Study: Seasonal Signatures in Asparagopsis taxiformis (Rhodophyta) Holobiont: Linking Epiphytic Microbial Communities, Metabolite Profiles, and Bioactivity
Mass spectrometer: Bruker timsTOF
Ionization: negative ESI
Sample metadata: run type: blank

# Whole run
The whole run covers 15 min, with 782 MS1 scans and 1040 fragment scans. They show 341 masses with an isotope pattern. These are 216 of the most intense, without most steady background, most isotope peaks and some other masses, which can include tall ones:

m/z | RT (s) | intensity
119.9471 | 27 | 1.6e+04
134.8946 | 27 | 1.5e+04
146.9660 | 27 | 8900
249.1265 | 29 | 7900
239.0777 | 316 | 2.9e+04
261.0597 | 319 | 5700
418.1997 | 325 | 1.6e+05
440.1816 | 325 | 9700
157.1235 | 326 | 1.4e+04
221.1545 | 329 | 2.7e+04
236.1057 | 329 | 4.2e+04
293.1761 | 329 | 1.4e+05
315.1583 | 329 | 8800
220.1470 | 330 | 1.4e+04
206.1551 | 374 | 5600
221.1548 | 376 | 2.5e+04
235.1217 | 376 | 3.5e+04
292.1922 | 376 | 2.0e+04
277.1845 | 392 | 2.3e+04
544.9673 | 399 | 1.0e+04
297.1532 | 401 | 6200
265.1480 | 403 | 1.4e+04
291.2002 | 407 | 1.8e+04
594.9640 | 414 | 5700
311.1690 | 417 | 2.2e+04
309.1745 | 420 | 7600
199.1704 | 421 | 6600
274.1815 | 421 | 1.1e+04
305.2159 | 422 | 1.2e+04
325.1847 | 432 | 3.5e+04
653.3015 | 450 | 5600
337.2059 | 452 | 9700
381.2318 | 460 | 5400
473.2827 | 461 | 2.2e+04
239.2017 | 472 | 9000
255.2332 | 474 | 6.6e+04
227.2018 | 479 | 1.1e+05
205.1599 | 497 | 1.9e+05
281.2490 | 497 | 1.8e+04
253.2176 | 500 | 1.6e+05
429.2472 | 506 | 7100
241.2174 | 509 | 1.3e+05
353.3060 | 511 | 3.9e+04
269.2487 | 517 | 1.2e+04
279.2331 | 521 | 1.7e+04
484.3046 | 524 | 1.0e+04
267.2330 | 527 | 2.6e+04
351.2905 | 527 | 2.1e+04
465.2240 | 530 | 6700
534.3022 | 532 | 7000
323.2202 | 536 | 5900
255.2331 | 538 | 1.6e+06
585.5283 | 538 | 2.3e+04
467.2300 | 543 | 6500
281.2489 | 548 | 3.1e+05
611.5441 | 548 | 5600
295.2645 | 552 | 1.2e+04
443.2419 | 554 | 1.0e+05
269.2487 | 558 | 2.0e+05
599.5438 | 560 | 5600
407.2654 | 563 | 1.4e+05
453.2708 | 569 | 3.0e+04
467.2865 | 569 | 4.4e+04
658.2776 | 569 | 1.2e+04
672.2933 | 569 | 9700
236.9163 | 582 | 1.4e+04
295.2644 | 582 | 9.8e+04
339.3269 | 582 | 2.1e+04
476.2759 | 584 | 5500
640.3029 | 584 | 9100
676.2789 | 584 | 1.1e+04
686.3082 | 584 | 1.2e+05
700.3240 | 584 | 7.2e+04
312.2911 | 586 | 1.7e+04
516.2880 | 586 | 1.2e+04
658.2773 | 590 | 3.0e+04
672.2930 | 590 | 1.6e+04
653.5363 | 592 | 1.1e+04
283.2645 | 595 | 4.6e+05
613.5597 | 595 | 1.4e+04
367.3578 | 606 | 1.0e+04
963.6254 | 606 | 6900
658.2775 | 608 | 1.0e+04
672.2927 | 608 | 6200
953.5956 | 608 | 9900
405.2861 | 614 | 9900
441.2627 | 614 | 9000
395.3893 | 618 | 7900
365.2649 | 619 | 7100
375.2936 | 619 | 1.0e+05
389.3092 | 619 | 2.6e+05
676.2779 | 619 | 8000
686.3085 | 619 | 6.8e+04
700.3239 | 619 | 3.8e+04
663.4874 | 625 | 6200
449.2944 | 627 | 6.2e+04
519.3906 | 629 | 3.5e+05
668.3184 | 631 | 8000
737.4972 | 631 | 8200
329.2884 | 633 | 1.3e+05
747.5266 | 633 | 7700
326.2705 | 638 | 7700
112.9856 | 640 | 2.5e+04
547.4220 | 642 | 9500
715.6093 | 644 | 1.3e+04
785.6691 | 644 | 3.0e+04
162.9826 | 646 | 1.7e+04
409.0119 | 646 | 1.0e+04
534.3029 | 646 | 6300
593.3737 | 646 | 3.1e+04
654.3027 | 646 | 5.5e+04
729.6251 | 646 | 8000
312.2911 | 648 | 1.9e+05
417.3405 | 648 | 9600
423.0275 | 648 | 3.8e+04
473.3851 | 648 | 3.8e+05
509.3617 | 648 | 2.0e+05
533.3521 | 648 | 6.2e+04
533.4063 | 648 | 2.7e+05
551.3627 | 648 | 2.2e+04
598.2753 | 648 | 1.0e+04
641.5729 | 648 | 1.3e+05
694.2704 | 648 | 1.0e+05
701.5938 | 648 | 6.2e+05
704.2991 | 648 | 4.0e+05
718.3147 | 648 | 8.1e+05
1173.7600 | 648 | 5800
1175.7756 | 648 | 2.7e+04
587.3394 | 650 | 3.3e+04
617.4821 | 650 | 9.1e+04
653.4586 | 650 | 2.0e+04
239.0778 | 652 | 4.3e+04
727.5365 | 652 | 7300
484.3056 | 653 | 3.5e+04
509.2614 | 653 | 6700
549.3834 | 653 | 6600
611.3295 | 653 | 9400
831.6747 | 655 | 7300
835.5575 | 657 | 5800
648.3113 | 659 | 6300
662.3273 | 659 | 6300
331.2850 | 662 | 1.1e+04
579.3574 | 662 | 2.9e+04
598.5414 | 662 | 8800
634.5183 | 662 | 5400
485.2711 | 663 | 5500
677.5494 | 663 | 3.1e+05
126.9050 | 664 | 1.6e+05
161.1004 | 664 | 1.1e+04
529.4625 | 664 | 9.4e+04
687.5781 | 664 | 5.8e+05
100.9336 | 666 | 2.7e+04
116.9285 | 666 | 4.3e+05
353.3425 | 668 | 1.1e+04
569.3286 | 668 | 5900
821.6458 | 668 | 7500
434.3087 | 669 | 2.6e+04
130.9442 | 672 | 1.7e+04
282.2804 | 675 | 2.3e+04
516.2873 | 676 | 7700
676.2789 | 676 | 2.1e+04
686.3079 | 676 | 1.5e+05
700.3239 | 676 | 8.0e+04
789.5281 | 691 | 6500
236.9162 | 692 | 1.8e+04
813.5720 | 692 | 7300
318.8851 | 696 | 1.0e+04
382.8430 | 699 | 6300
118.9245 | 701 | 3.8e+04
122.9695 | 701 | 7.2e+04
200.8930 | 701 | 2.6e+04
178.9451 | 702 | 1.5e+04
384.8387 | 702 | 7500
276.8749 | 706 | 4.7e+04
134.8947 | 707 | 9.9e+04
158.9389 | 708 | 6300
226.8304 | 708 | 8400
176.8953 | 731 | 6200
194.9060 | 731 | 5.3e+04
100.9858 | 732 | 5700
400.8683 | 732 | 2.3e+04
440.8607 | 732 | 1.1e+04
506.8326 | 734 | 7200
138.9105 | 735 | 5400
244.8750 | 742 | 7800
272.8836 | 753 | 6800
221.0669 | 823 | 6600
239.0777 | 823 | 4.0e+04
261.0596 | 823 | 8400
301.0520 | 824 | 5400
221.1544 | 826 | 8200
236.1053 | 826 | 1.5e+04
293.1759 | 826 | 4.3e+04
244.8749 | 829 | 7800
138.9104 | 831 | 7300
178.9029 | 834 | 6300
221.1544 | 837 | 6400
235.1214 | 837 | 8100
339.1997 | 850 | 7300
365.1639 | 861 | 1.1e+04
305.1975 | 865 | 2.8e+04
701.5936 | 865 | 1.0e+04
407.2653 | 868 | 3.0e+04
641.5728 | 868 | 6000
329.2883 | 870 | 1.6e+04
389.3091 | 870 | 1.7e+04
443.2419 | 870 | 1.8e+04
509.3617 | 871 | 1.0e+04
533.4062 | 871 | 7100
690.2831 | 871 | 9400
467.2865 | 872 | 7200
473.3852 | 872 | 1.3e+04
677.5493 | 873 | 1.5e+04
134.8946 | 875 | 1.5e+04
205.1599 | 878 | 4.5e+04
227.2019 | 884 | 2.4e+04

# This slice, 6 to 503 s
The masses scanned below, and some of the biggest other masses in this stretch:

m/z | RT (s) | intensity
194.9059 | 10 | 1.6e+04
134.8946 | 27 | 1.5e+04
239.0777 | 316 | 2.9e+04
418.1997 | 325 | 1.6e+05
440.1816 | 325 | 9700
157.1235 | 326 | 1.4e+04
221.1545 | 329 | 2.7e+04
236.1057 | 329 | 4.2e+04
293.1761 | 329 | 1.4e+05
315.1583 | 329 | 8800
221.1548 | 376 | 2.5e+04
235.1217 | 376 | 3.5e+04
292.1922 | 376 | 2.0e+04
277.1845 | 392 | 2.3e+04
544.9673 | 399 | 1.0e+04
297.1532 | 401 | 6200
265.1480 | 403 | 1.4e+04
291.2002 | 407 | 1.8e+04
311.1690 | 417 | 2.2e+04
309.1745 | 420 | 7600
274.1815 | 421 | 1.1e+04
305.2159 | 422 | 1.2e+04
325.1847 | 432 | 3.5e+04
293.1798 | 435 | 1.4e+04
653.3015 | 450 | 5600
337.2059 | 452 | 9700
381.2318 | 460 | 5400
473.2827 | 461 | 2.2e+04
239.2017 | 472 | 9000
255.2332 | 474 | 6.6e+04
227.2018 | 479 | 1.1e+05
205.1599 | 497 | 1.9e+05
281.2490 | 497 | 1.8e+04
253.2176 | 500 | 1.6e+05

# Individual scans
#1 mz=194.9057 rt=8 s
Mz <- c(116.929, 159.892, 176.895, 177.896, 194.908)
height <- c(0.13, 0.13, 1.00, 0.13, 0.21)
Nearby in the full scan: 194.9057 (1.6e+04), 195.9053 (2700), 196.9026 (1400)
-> Reads as inorganic or metal-containing ion. (p = 0.80)

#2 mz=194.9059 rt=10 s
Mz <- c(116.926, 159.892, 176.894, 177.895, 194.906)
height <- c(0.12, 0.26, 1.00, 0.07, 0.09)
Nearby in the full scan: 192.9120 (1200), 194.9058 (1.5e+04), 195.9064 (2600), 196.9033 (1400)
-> Reads as inorganic or metal-containing ion. (p = 0.80)

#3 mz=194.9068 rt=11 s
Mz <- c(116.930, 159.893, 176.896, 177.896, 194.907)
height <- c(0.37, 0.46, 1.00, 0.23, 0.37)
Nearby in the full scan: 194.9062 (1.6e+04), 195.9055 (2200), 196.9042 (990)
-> Reads as inorganic or metal-containing ion. (p = 0.80)

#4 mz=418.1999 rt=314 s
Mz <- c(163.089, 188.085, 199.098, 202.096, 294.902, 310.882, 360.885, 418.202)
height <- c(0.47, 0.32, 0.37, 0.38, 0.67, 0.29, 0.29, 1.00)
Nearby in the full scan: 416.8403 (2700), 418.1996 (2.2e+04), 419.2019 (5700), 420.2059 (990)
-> Ion formula probably C22H24N7O2-. A better scan would help confirm this.

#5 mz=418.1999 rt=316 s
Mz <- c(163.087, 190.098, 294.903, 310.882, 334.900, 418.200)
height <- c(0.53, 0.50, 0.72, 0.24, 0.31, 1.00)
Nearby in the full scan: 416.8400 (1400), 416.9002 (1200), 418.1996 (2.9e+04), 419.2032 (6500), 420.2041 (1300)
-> Ion formula probably C22H24N7O2-.

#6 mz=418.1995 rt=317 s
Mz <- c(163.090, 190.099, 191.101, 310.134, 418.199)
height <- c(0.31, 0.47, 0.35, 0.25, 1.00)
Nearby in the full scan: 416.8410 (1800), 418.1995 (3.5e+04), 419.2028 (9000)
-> C22H24N7O2-; most likely C22H25N7O2 as [M-H]-. No structure assigned. A better scan would help confirm this. (p = 0.71).
Chance of each structure for C22H25N7O2 [M-H]-:
- 28% Cn1cc(-c2[nH]c3cc(NC(=O)C(N)C4CCCCC4)cc4c3c2C=NNC4=O)cn1
- 72% none of these
Assigned peaks:
- m/z 190.099 C10H12N3O-
- m/z 418.199 C22H24N7O2- precursor

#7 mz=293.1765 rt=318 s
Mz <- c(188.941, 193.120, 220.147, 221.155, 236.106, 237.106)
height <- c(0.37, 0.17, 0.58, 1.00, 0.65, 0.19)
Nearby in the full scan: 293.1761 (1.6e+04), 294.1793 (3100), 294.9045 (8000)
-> [M-H]- of C17H26O4; a weak lead is CC(C)(C)C1=CC(O)(CCC(=O)O)C=C(C(C)(C)C)C1=O or something close to it. (p = 0.50).
Chance of each structure for C17H26O4 [M-H]-:
- 43% CC(C)(C)C1=CC(O)(CCC(=O)O)C=C(C(C)(C)C)C1=O
- 10% 2-(3,5-ditert-butyl-4-hydroxyphenoxy)propanoic acid, CC(Oc1cc(C(C)(C)C)c(O)c(C(C)(C)C)c1)C(=O)O
- 47% none of these
Assigned peaks:
- m/z 220.147 C14H20O2-•
- m/z 221.155 C14H21O2- loss of C3H4O2
- m/z 236.106 C13H16O4-•

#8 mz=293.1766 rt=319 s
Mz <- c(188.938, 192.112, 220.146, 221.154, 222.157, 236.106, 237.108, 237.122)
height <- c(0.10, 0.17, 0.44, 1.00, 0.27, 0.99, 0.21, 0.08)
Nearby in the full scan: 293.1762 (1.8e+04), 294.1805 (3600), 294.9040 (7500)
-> C17H25O4-; most likely C17H26O4 as [M-H]-. No structure assigned. (p = 0.73). Class: Prenol lipids. A better scan would help confirm this.
Chance of each structure for C17H26O4 [M-H]-:
- 27% 6-Gingerol, CCCCCC(O)CC(=O)CCc1ccc(O)c(OC)c1
- 5% Embelin, CCCCCCCC=CCCc1c(O)c(O)cc(O)c1O
- 68% none of these
Assigned peaks:
- m/z 221.154 C14H21O2- loss of C3H4O2
- m/z 236.106 C13H16O4-•

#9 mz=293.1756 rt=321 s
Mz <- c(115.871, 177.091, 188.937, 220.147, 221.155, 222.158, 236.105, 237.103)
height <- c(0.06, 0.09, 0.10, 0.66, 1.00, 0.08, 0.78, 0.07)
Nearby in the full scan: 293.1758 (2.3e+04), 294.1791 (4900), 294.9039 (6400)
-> [M-H]- of C17H26O4; a weak lead is CC(C)(C)C1=CC(O)(CCC(=O)O)C=C(C(C)(C)C)C1=O or something close to it. (p = 0.51).
Chance of each structure for C17H26O4 [M-H]-:
- 44% CC(C)(C)C1=CC(O)(CCC(=O)O)C=C(C(C)(C)C)C1=O
- 10% 2-(3,5-ditert-butyl-4-hydroxyphenoxy)propanoic acid, CC(Oc1cc(C(C)(C)C)c(O)c(C(C)(C)C)c1)C(=O)O
- 46% none of these
Assigned peaks:
- m/z 177.091 C11H13O2- loss of C6H12O2
- m/z 220.147 C14H20O2-•
- m/z 221.155 C14H21O2- loss of C3H4O2
- m/z 236.105 C13H16O4-•

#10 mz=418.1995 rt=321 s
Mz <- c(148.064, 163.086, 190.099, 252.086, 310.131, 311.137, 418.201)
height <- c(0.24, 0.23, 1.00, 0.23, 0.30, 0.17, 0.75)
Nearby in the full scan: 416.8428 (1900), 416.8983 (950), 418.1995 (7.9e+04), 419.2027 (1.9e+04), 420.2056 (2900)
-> Ion formula probably C22H24N7O2-. A better scan would help confirm this. (p = 0.83).
Chance of each structure for C22H25N7O2 [M-H]-:
- 24% Cn1cc(-c2[nH]c3cc(NC(=O)C(N)C4CCCCC4)cc4c3c2C=NNC4=O)cn1
- 3% Cc1n[nH]c(C)c1Cc1c(C(=O)N2CCC(c3ccnc4ccnn34)CC2)noc1C
- 73% none of these
Assigned peaks:
- m/z 148.064 C8H8N2O-•
- m/z 163.086 C7H9N5-•
- m/z 190.099 C10H12N3O-
- m/z 310.131 C16H16N5O2- loss of C6H8N2
- m/z 418.201 C22H24N7O2- precursor

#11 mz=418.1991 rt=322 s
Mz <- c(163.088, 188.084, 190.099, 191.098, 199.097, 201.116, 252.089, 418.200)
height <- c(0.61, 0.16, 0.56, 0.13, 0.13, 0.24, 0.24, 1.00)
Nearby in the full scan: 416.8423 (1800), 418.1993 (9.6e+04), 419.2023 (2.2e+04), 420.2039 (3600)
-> C22H24N7O2-; most likely C22H25N7O2 as [M-H]-. No structure assigned. (p = 0.75).
Assigned peaks:
- m/z 163.088 C9H11N2O-
- m/z 188.084 C10H10N3O-
- m/z 190.099 C10H12N3O-
- m/z 252.089 C13H10N5O- loss of C9H14N2O
- m/z 418.200 C22H24N7O2- precursor

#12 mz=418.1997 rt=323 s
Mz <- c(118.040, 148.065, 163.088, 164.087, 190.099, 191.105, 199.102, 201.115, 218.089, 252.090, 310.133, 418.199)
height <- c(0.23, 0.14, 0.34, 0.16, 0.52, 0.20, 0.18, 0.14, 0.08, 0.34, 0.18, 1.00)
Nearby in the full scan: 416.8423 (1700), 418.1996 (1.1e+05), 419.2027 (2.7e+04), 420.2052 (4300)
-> C22H24N7O2-; most likely C22H25N7O2 as [M-H]-. No structure assigned. (p = 0.74).
Assigned peaks:
- m/z 118.040 C6H4N3-
- m/z 148.065 C8H8N2O-•
- m/z 163.088 C9H11N2O-
- m/z 190.099 C10H12N3O-
- m/z 201.115 C11H13N4-
- m/z 252.090 C13H10N5O- loss of C9H14N2O
- m/z 418.199 C22H24N7O2- precursor

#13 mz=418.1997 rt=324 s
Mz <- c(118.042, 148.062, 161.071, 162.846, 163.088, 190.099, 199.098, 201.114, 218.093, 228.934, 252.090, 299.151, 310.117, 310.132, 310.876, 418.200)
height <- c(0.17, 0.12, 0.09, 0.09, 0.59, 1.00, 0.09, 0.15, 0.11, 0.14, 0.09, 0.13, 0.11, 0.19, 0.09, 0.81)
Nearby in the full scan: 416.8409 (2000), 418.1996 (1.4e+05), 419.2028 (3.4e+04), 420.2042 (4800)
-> C22H24N7O2-; most likely C22H25N7O2 as [M-H]-. No structure assigned. (p = 0.73).
Assigned peaks:
- m/z 118.042 C6H4N3-
- m/z 148.062 C6H6N5-
- m/z 163.088 C9H11N2O-
- m/z 190.099 C10H12N3O-
- m/z 201.114 C11H13N4-
- m/z 218.093 C9H10N6O-•
- m/z 252.090 C13H10N5O- loss of C9H14N2O
- m/z 299.151 C16H19N4O2- loss of C6H5N3
- m/z 310.117 C15H14N6O2-•
- m/z 310.132 C16H16N5O2- loss of C6H8N2
- m/z 418.200 C22H24N7O2- precursor

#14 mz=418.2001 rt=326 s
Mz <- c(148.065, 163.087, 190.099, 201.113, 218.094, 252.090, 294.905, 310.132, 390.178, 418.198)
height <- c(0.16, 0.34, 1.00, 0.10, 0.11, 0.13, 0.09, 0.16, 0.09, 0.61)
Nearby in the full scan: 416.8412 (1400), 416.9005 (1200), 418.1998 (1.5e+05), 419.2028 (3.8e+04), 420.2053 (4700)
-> Ion formula probably C22H24N7O2-. A better scan would help confirm this. (p = 0.83).
Chance of each structure for C22H25N7O2 [M-H]-:
- 24% Cn1cc(-c2[nH]c3cc(NC(=O)C(N)C4CCCCC4)cc4c3c2C=NNC4=O)cn1
- 3% Cc1n[nH]c(C)c1Cc1c(C(=O)N2CCC(c3ccnc4ccnn34)CC2)noc1C
- 73% none of these
Assigned peaks:
- m/z 148.065 C8H8N2O-•
- m/z 163.087 C9H11N2O-
- m/z 190.099 C10H12N3O-
- m/z 218.094 C11H12N3O2-
- m/z 252.090 C13H10N5O- loss of C9H14N2O
- m/z 310.132 C16H16N5O2- loss of C6H8N2
- m/z 418.198 C22H24N7O2- precursor

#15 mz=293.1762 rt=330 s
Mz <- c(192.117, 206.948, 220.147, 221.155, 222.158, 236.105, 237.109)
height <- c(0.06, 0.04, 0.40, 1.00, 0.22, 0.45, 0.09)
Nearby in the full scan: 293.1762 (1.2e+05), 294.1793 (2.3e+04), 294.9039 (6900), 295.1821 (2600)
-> [M-H]- of C17H26O4; a weak lead is CC(C)(C)C1=CC(O)(CCC(=O)O)C=C(C(C)(C)C)C1=O or something close to it. (p = 0.51).
Chance of each structure for C17H26O4 [M-H]-:
- 43% CC(C)(C)C1=CC(O)(CCC(=O)O)C=C(C(C)(C)C)C1=O
- 10% 2-(3,5-ditert-butyl-4-hydroxyphenoxy)propanoic acid, CC(Oc1cc(C(C)(C)C)c(O)c(C(C)(C)C)c1)C(=O)O
- 47% none of these
Assigned peaks:
- m/z 220.147 C14H20O2-•
- m/z 221.155 C14H21O2- loss of C3H4O2
- m/z 236.105 C13H16O4-•

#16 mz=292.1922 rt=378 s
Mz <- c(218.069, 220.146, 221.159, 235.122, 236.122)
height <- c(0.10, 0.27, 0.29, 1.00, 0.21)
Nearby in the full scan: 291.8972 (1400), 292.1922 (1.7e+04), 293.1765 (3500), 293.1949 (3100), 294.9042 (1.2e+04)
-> Ranked ion formulas (unconfirmed): C17H26NO3-, score 0.40.

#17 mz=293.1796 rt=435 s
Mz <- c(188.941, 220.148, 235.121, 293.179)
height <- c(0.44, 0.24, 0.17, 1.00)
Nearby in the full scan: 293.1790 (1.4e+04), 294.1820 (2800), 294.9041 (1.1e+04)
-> The ion is C14H29O4S-. A better scan would help confirm this.

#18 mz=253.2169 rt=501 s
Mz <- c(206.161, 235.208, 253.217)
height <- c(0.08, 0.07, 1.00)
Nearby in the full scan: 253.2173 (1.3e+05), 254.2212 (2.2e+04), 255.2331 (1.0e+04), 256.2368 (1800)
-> The ion is C16H29O2-. A better scan would help confirm this.

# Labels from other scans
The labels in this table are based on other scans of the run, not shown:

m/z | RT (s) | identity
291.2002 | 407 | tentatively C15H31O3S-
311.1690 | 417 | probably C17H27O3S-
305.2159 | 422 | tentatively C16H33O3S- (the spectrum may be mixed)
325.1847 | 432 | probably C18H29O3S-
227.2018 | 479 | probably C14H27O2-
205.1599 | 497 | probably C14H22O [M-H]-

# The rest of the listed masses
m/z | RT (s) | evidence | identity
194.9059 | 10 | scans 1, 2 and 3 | probably an inorganic or metal-containing ion
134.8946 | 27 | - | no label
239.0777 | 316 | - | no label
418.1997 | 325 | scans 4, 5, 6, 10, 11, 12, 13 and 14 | probably C22H25N7O2 [M-H]-
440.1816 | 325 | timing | probably [M+Na-2H]- of the molecule that gives 418.1997 (C22H25N7O2)
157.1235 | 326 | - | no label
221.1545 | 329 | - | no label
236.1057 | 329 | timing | probably an in-source fragment of the molecule that gives 293.1761 (tentatively CC(C)(C)C1=CC(O)(CCC(=O)O)C=C(C(C)(C)C)C1=O or an isomer), usually a lab contaminant
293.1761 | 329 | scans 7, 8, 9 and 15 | tentatively CC(C)(C)C1=CC(O)(CCC(=O)O)C=C(C(C)(C)C)C1=O or an isomer, C17H26O4 [M-H]-, usually a lab contaminant
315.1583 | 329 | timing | probably [M+Na-2H]- of the molecule that gives 293.1761 (tentatively CC(C)(C)C1=CC(O)(CCC(=O)O)C=C(C(C)(C)C)C1=O or an isomer), usually a lab contaminant
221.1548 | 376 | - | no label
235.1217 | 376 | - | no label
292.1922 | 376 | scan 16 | no label
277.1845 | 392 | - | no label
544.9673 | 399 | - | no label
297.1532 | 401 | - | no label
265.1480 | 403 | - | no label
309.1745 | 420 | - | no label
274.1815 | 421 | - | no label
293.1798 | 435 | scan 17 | probably C14H29O4S-
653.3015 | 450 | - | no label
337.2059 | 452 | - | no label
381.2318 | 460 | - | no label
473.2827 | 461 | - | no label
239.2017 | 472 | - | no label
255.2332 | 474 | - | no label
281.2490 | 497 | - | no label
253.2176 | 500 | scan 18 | probably C16H29O2-

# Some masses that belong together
- At 325 s, 2 masses probably come from one molecule, C22H25N7O2: 418.1997 [M-H]- and 440.1816 [M+Na-2H]-.
- At 329 s, 3 masses probably come from one molecule, tentatively CC(C)(C)C1=CC(O)(CCC(=O)O)C=C(C(C)(C)C)C1=O or an isomer (C17H26O4), usually a lab contaminant: 293.1761 [M-H]-, 315.1583 [M+Na-2H]- and 236.1057 fragment.